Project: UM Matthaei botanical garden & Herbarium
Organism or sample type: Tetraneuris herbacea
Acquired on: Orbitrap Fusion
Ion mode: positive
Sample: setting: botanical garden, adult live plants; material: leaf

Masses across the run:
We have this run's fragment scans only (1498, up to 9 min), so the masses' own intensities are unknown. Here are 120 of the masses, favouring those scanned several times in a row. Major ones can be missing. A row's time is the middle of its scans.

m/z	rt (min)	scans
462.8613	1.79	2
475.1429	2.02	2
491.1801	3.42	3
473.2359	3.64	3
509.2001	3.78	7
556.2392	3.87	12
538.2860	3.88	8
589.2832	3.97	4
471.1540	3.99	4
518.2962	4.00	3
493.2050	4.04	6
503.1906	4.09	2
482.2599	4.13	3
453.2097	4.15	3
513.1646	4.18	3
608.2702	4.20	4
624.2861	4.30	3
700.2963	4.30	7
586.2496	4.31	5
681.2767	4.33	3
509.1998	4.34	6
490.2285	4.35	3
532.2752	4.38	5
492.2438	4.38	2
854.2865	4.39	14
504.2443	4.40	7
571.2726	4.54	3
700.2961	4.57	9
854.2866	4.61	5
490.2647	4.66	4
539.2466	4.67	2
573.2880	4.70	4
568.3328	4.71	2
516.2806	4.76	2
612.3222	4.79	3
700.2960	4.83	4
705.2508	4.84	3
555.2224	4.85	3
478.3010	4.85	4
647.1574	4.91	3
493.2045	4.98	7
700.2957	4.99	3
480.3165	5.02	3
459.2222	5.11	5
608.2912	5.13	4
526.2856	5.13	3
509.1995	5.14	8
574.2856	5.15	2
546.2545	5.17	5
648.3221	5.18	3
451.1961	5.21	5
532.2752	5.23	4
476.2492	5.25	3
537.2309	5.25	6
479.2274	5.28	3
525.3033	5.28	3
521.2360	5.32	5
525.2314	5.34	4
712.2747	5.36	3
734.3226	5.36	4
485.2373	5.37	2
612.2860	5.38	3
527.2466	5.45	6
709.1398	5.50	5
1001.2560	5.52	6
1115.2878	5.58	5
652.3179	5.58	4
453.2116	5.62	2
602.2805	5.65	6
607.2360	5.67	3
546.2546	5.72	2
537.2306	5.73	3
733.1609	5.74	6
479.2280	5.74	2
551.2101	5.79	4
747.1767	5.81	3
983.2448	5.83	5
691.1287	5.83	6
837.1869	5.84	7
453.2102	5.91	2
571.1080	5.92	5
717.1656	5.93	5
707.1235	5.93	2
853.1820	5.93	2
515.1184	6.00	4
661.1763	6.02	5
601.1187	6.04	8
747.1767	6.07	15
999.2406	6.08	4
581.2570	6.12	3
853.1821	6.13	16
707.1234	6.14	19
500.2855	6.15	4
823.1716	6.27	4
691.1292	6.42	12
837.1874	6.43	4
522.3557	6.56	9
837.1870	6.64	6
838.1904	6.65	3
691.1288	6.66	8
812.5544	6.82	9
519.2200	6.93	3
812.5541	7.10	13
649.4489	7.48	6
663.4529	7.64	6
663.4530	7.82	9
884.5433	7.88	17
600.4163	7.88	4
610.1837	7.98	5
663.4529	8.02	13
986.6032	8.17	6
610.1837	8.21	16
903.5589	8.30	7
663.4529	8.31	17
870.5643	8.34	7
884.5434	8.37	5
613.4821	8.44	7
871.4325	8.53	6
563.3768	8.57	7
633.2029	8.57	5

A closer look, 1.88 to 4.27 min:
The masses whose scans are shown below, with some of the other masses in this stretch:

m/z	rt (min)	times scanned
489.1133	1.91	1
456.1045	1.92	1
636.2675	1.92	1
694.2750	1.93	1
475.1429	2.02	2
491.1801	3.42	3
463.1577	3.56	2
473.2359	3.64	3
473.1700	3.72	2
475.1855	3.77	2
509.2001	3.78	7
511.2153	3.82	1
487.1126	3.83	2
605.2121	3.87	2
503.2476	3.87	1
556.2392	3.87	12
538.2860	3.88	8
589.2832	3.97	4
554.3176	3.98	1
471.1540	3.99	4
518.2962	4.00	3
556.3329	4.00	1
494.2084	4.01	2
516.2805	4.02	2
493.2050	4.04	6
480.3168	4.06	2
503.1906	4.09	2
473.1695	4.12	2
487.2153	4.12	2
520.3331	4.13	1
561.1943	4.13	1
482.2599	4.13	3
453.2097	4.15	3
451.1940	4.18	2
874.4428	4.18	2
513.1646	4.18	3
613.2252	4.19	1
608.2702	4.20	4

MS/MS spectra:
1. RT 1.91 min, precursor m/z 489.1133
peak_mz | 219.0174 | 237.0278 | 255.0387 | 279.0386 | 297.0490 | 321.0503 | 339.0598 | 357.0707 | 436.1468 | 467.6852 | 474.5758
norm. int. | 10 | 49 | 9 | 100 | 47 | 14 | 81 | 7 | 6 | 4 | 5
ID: Unassigned.

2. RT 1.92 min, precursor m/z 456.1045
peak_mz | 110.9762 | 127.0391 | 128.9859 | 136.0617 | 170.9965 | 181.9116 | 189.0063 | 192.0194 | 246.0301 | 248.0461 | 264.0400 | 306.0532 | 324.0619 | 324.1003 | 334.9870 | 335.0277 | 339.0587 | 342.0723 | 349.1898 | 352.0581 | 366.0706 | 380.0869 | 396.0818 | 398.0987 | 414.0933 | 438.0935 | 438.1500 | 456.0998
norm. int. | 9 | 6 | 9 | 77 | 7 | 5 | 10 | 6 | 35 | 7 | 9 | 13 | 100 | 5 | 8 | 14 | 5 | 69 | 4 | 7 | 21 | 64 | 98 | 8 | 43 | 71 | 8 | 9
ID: Losses from the precursor: H2O to 438.0935, C2H2O to 414.0933, C5H8O4 to 324.0619. Low-mass fragments fit 127.0391 C6H7O3+.

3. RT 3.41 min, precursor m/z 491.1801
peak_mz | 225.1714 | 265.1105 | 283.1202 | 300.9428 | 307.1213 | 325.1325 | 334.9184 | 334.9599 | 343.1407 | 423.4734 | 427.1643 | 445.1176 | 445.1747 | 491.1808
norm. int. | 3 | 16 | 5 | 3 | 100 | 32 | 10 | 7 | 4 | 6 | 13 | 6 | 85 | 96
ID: Losses from the precursor: CH2O2 to 445.1747, CH2O2 + H2O to 427.1643. Tentative formulas, best first: C27H27N2O7+, score 0.66. The first would be C27H26N2O7 as [M+H]+. Under C27H27N2O7+: assigned ions: 445.1747 C26H25N2O5+, 427.1643 C26H23N2O4+, 325.1325 C22H17N2O+.

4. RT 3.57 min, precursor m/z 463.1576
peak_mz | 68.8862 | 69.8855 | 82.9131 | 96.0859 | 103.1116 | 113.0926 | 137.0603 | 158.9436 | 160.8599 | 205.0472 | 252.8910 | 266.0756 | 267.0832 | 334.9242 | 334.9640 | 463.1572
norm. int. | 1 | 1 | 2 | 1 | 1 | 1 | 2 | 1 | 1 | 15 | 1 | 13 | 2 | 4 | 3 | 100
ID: [M+Na]+ of C21H28O10; best candidate, uncertain: COc1cc(C(O)C(CO)Oc2c(OC)cc(C(O)C(O)CO)cc2OC)ccc1O. This scan alone may not settle the call. Estimated probability 0.58.
Peak assignments:
103.1116: C6H15O+
137.0603: C8H9O2+
205.0472: C9H10NaO4+
266.0756: C11H15NaO6+•
267.0832: C11H16NaO6+
463.1572: C21H28NaO10+ (precursor)
Ranked candidates for C21H28O10 [M+Na]+:
COc1cc(C(O)C(CO)Oc2c(OC)cc(C(O)C(O)CO)cc2OC)ccc1O (0.58)
something else (0.42)

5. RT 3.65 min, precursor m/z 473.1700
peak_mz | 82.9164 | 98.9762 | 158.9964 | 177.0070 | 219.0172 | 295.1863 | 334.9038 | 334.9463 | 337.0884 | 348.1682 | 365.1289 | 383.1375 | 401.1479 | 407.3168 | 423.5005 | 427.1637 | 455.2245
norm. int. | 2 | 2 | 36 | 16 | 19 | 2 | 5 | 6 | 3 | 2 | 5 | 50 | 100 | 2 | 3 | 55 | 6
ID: Losses from the precursor: CH2O2 to 427.1637. Tentative formulas, best first: C19H29N4O8S+, score 0.11.

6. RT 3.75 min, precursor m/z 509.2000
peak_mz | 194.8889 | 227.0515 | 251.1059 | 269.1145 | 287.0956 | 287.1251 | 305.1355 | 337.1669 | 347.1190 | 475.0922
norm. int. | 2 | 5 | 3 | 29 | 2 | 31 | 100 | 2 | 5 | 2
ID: Likely formula C23H34O11 ([M+Na]+, ion C23H34NaO11+). Estimated probability 0.98.
Peak assignments:
269.1145: C15H18NaO3+
287.1251: C15H20NaO4+
305.1355: C15H22NaO5+
Ranked candidates for C23H34O11 [M+Na]+:
C=C1C(=O)OC(CC(C)=O)C1CC(=O)C(C)CCCOC1OC(COC(C)=O)C(O)C(O)C1O (0.32)
something else (0.68)

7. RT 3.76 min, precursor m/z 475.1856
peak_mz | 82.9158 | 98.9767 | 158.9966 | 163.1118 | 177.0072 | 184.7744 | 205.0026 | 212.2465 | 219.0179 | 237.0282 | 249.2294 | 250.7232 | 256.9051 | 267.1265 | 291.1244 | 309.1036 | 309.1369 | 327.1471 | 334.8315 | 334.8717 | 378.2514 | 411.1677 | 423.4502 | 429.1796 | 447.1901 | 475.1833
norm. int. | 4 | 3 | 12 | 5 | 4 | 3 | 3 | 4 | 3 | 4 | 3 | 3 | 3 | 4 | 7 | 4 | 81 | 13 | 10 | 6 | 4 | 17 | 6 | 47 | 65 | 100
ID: Best ion formula, uncertain: C25H28N2NaO6+. This ion alone may not settle the call. Estimated probability 0.52.
Peak assignments:
163.1118: C11H15O+
237.0282: C11H6N2NaO3+
291.1244: C16H19O5+
309.1369: C20H18N2Na+
327.1471: C20H20N2NaO+
411.1677: C24H24N2NaO3+ loss of CH2O2 + H2O
429.1796: C24H26N2NaO4+ loss of CH2O2
447.1901: C24H28N2NaO5+ loss of CO
475.1833: C25H28N2NaO6+ (precursor)

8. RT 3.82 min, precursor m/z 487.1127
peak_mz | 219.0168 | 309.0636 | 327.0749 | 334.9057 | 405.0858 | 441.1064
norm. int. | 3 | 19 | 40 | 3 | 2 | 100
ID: Reads as metal adduct ion. Estimated probability 0.55.

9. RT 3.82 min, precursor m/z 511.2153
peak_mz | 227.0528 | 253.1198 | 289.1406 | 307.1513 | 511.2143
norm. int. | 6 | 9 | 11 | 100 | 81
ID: Likely formula C23H36O11 ([M+Na]+, ion C23H36NaO11+). Estimated probability 0.96.
Peak assignments:
227.0528: C8H12NaO6+
253.1198: C15H18NaO2+
289.1406: C15H22NaO4+
307.1513: C15H24NaO5+
511.2143: C23H36NaO11+ (precursor)

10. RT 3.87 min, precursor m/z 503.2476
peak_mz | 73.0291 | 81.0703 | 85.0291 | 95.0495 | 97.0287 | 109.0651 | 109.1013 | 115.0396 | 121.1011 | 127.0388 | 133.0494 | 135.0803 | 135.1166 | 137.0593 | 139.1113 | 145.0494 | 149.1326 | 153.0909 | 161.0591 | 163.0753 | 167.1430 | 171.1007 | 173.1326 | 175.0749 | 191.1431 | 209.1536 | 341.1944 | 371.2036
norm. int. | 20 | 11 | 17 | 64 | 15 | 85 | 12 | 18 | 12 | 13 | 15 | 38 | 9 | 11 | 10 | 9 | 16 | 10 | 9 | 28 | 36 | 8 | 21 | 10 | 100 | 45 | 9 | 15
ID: Likely formula C24H38O11 ([M+H]+, ion C24H39O11+). Estimated probability 0.77.
Peak assignments:
73.0291: C3H5O2+
81.0703: C6H9+
85.0291: C4H5O2+
95.0495: C6H7O+
97.0287: C5H5O2+
109.0651: C7H9O+
109.1013: C8H13+
115.0396: C5H7O3+
121.1011: C9H13+
127.0388: C6H7O3+
133.0494: C5H9O4+
135.0803: C9H11O+
135.1166: C10H15+
137.0593: C8H9O2+
139.1113: C9H15O+
145.0494: C6H9O4+
149.1326: C11H17+
153.0909: C9H13O2+
161.0591: C10H9O2+
163.0753: C10H11O2+
167.1430: C11H19O+
173.1326: C13H17+
175.0749: C11H11O2+
191.1431: C13H19O+
209.1536: C13H21O2+
341.1944: C18H29O6+
Ranked candidates for C24H38O11 [M+H]+:
CC1=CC(=O)CC(C)(C)C1C=CC(C)OC1OC(CO)C(O)C(O)C1OC1OCC(O)(CO)C1O (0.05)
Eriojaposide A, CC1=CC(=O)CC(C)(C)C1C=CC(C)OC1OC(COC2OCC(O)C(O)C2O)C(O)C(O)C1O (0.05)
3-Oxo-alpha-ionol 9-[apiosyl-(1->6)-glucoside], CC1=CC(=O)CC(C)(C)C1C=CC(C)OC1OC(COC2OCC(O)(CO)C2O)C(O)C(O)C1O (0.03)
something else (0.87)

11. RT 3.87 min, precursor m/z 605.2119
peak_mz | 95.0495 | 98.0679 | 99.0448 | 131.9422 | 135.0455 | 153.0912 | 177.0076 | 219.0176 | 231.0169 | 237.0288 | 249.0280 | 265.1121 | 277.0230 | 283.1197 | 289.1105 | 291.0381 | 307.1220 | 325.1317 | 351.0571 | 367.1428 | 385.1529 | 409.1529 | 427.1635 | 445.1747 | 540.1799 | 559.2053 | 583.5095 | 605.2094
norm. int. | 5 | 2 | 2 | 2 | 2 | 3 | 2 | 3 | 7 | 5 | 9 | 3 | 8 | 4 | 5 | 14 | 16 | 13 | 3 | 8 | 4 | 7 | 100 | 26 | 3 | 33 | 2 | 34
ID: Best ion formula, uncertain: C29H39ClNaO10+. Estimated probability 0.51.
Peak assignments:
95.0495: C6H7O+
237.0288: C10H11ClNaO3+
249.0280: C11H11ClNaO3+
277.0230: C12H11ClNaO4+
325.1317: C19H23ClNaO+
367.1428: C21H25ClNaO2+
409.1529: C23H27ClNaO3+
427.1635: C23H29ClNaO4+
445.1747: C23H31ClNaO5+
559.2053: C28H37ClNaO8+ loss of CH2O2
605.2094: C29H39ClNaO10+ (precursor)

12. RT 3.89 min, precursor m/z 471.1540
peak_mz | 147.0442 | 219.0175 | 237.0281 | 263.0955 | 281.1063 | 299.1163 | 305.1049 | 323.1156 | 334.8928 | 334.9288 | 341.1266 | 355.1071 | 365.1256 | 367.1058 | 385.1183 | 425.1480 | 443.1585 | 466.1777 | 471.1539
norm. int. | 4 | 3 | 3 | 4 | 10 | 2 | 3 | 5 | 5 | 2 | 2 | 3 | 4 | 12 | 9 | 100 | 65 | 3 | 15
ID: Losses from the precursor: CO to 443.1585, CH2O2 to 425.1480. Tentative formulas, best first: C27H23N2O6+, score 0.43; C18H31O12S+, score 0.09.

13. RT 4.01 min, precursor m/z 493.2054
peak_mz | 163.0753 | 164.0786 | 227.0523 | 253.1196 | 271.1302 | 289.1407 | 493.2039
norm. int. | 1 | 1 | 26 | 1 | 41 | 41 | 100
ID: Likely formula C23H34O10 ([M+Na]+, ion C23H34NaO10+). Estimated probability 0.99.
Peak assignments:
227.0523: C8H12NaO6+
271.1302: C15H20NaO3+
289.1407: C15H22NaO4+
493.2039: C23H34NaO10+ (precursor)

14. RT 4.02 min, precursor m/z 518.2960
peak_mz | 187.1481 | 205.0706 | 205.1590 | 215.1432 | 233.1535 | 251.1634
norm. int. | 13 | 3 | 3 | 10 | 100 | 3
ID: Likely formula C25H40O10 ([M+NH4]+, ion C25H44NO10+). Estimated probability 0.97.
Peak assignments:
187.1481: C14H19+
215.1432: C15H19O+
233.1535: C15H21O2+

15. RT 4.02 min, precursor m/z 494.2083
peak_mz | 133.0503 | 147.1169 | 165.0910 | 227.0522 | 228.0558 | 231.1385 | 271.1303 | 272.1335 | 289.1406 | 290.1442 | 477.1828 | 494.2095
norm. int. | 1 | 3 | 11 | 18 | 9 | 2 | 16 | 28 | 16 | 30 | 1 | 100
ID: Likely formula C23H34O10 ([M+Na]+, ion C23H34NaO10+). The selected precursor is its M+1 isotope peak. Estimated probability 0.88.

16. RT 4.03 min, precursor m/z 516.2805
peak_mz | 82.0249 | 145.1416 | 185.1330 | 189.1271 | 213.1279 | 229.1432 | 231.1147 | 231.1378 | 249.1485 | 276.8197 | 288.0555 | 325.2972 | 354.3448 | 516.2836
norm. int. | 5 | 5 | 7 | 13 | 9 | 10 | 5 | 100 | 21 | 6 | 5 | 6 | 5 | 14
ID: Likely formula C25H38O10 ([M+NH4]+, ion C25H42NO10+). Estimated probability 0.94.
Peak assignments:
185.1330: C14H17+
189.1271: C13H17O+
213.1279: C15H17O+
229.1432: C12H21O4+
231.1378: C15H19O2+
249.1485: C15H21O3+
516.2836: C25H42NO10+ (precursor)

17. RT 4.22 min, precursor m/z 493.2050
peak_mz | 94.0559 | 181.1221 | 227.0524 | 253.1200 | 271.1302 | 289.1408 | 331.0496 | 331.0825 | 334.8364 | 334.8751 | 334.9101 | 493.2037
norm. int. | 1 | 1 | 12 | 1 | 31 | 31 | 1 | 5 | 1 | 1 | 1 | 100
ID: Likely formula C23H34O10 ([M+Na]+, ion C23H34NaO10+). Estimated probability 0.98.
Peak assignments:
227.0524: C8H12NaO6+
271.1302: C15H20NaO3+
289.1408: C15H22NaO4+
493.2037: C23H34NaO10+ (precursor)

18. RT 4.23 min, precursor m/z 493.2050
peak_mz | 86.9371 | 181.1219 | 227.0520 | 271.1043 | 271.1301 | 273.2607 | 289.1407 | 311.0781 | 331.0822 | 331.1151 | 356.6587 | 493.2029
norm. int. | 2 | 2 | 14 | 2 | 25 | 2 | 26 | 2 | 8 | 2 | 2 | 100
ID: Likely formula C23H34O10 ([M+Na]+, ion C23H34NaO10+). Estimated probability 0.97.
Peak assignments:
181.1219: C11H17O2+
227.0520: C8H12NaO6+
271.1301: C15H20NaO3+
289.1407: C15H22NaO4+
331.1151: C16H20NaO6+
493.2029: C23H34NaO10+ (precursor)

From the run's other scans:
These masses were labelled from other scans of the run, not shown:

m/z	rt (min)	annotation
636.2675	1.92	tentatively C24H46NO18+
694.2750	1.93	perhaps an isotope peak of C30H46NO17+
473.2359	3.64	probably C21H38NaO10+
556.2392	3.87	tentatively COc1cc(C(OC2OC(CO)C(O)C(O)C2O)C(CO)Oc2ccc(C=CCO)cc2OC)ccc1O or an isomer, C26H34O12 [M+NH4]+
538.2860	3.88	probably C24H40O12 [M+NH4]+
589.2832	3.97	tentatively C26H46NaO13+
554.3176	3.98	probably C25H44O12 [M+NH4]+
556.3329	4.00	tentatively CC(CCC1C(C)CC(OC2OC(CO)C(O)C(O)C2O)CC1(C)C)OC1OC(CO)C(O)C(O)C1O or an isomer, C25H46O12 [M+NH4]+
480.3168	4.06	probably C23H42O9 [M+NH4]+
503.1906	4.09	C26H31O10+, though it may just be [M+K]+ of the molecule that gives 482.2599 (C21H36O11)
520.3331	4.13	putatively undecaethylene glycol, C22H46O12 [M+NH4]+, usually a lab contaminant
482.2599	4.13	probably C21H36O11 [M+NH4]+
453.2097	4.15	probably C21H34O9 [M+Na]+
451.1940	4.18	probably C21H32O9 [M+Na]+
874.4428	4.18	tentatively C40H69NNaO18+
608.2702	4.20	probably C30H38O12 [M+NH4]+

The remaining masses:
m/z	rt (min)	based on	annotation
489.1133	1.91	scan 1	unassigned
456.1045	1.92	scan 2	unassigned
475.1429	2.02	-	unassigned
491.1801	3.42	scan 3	unassigned
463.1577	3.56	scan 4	tentatively COc1cc(C(O)C(CO)Oc2c(OC)cc(C(O)C(O)CO)cc2OC)ccc1O, C21H28O10 [M+Na]+
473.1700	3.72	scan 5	unassigned
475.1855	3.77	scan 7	tentatively C25H28N2NaO6+
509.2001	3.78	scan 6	probably C23H34O11 [M+Na]+
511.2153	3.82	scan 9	probably C23H36O11 [M+Na]+
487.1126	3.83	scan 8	probably a metal adduct ion
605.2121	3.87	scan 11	tentatively C29H39ClNaO10+
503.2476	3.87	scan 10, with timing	probably [M+H-H2O]+ of the molecule that gives 538.2860 (C24H40O12)
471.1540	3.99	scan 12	unassigned
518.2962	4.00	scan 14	probably C25H40O10 [M+NH4]+
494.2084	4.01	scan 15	perhaps an isotope peak of C23H34NaO10+
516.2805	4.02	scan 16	probably C25H38O10 [M+NH4]+
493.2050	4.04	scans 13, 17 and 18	probably C23H34O10 [M+Na]+
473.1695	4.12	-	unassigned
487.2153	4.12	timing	probably [M+Na]+ of the molecule that gives 482.2599 (C21H36O11)
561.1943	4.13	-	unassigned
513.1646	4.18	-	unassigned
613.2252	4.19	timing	probably [M+Na]+ of the molecule that gives 608.2702 (C30H38O12)

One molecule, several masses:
- At 3.88 min, 2 masses probably come from one molecule, C24H40O12: 538.2860 [M+NH4]+ and 503.2476 [M+H-H2O]+.
- At 4.13 min, 2 masses probably come from one molecule, C21H36O11: 482.2599 [M+NH4]+ and 487.2153 [M+Na]+.
- At 4.20 min, 2 masses probably come from one molecule, C30H38O12: 608.2702 [M+NH4]+ and 613.2252 [M+Na]+.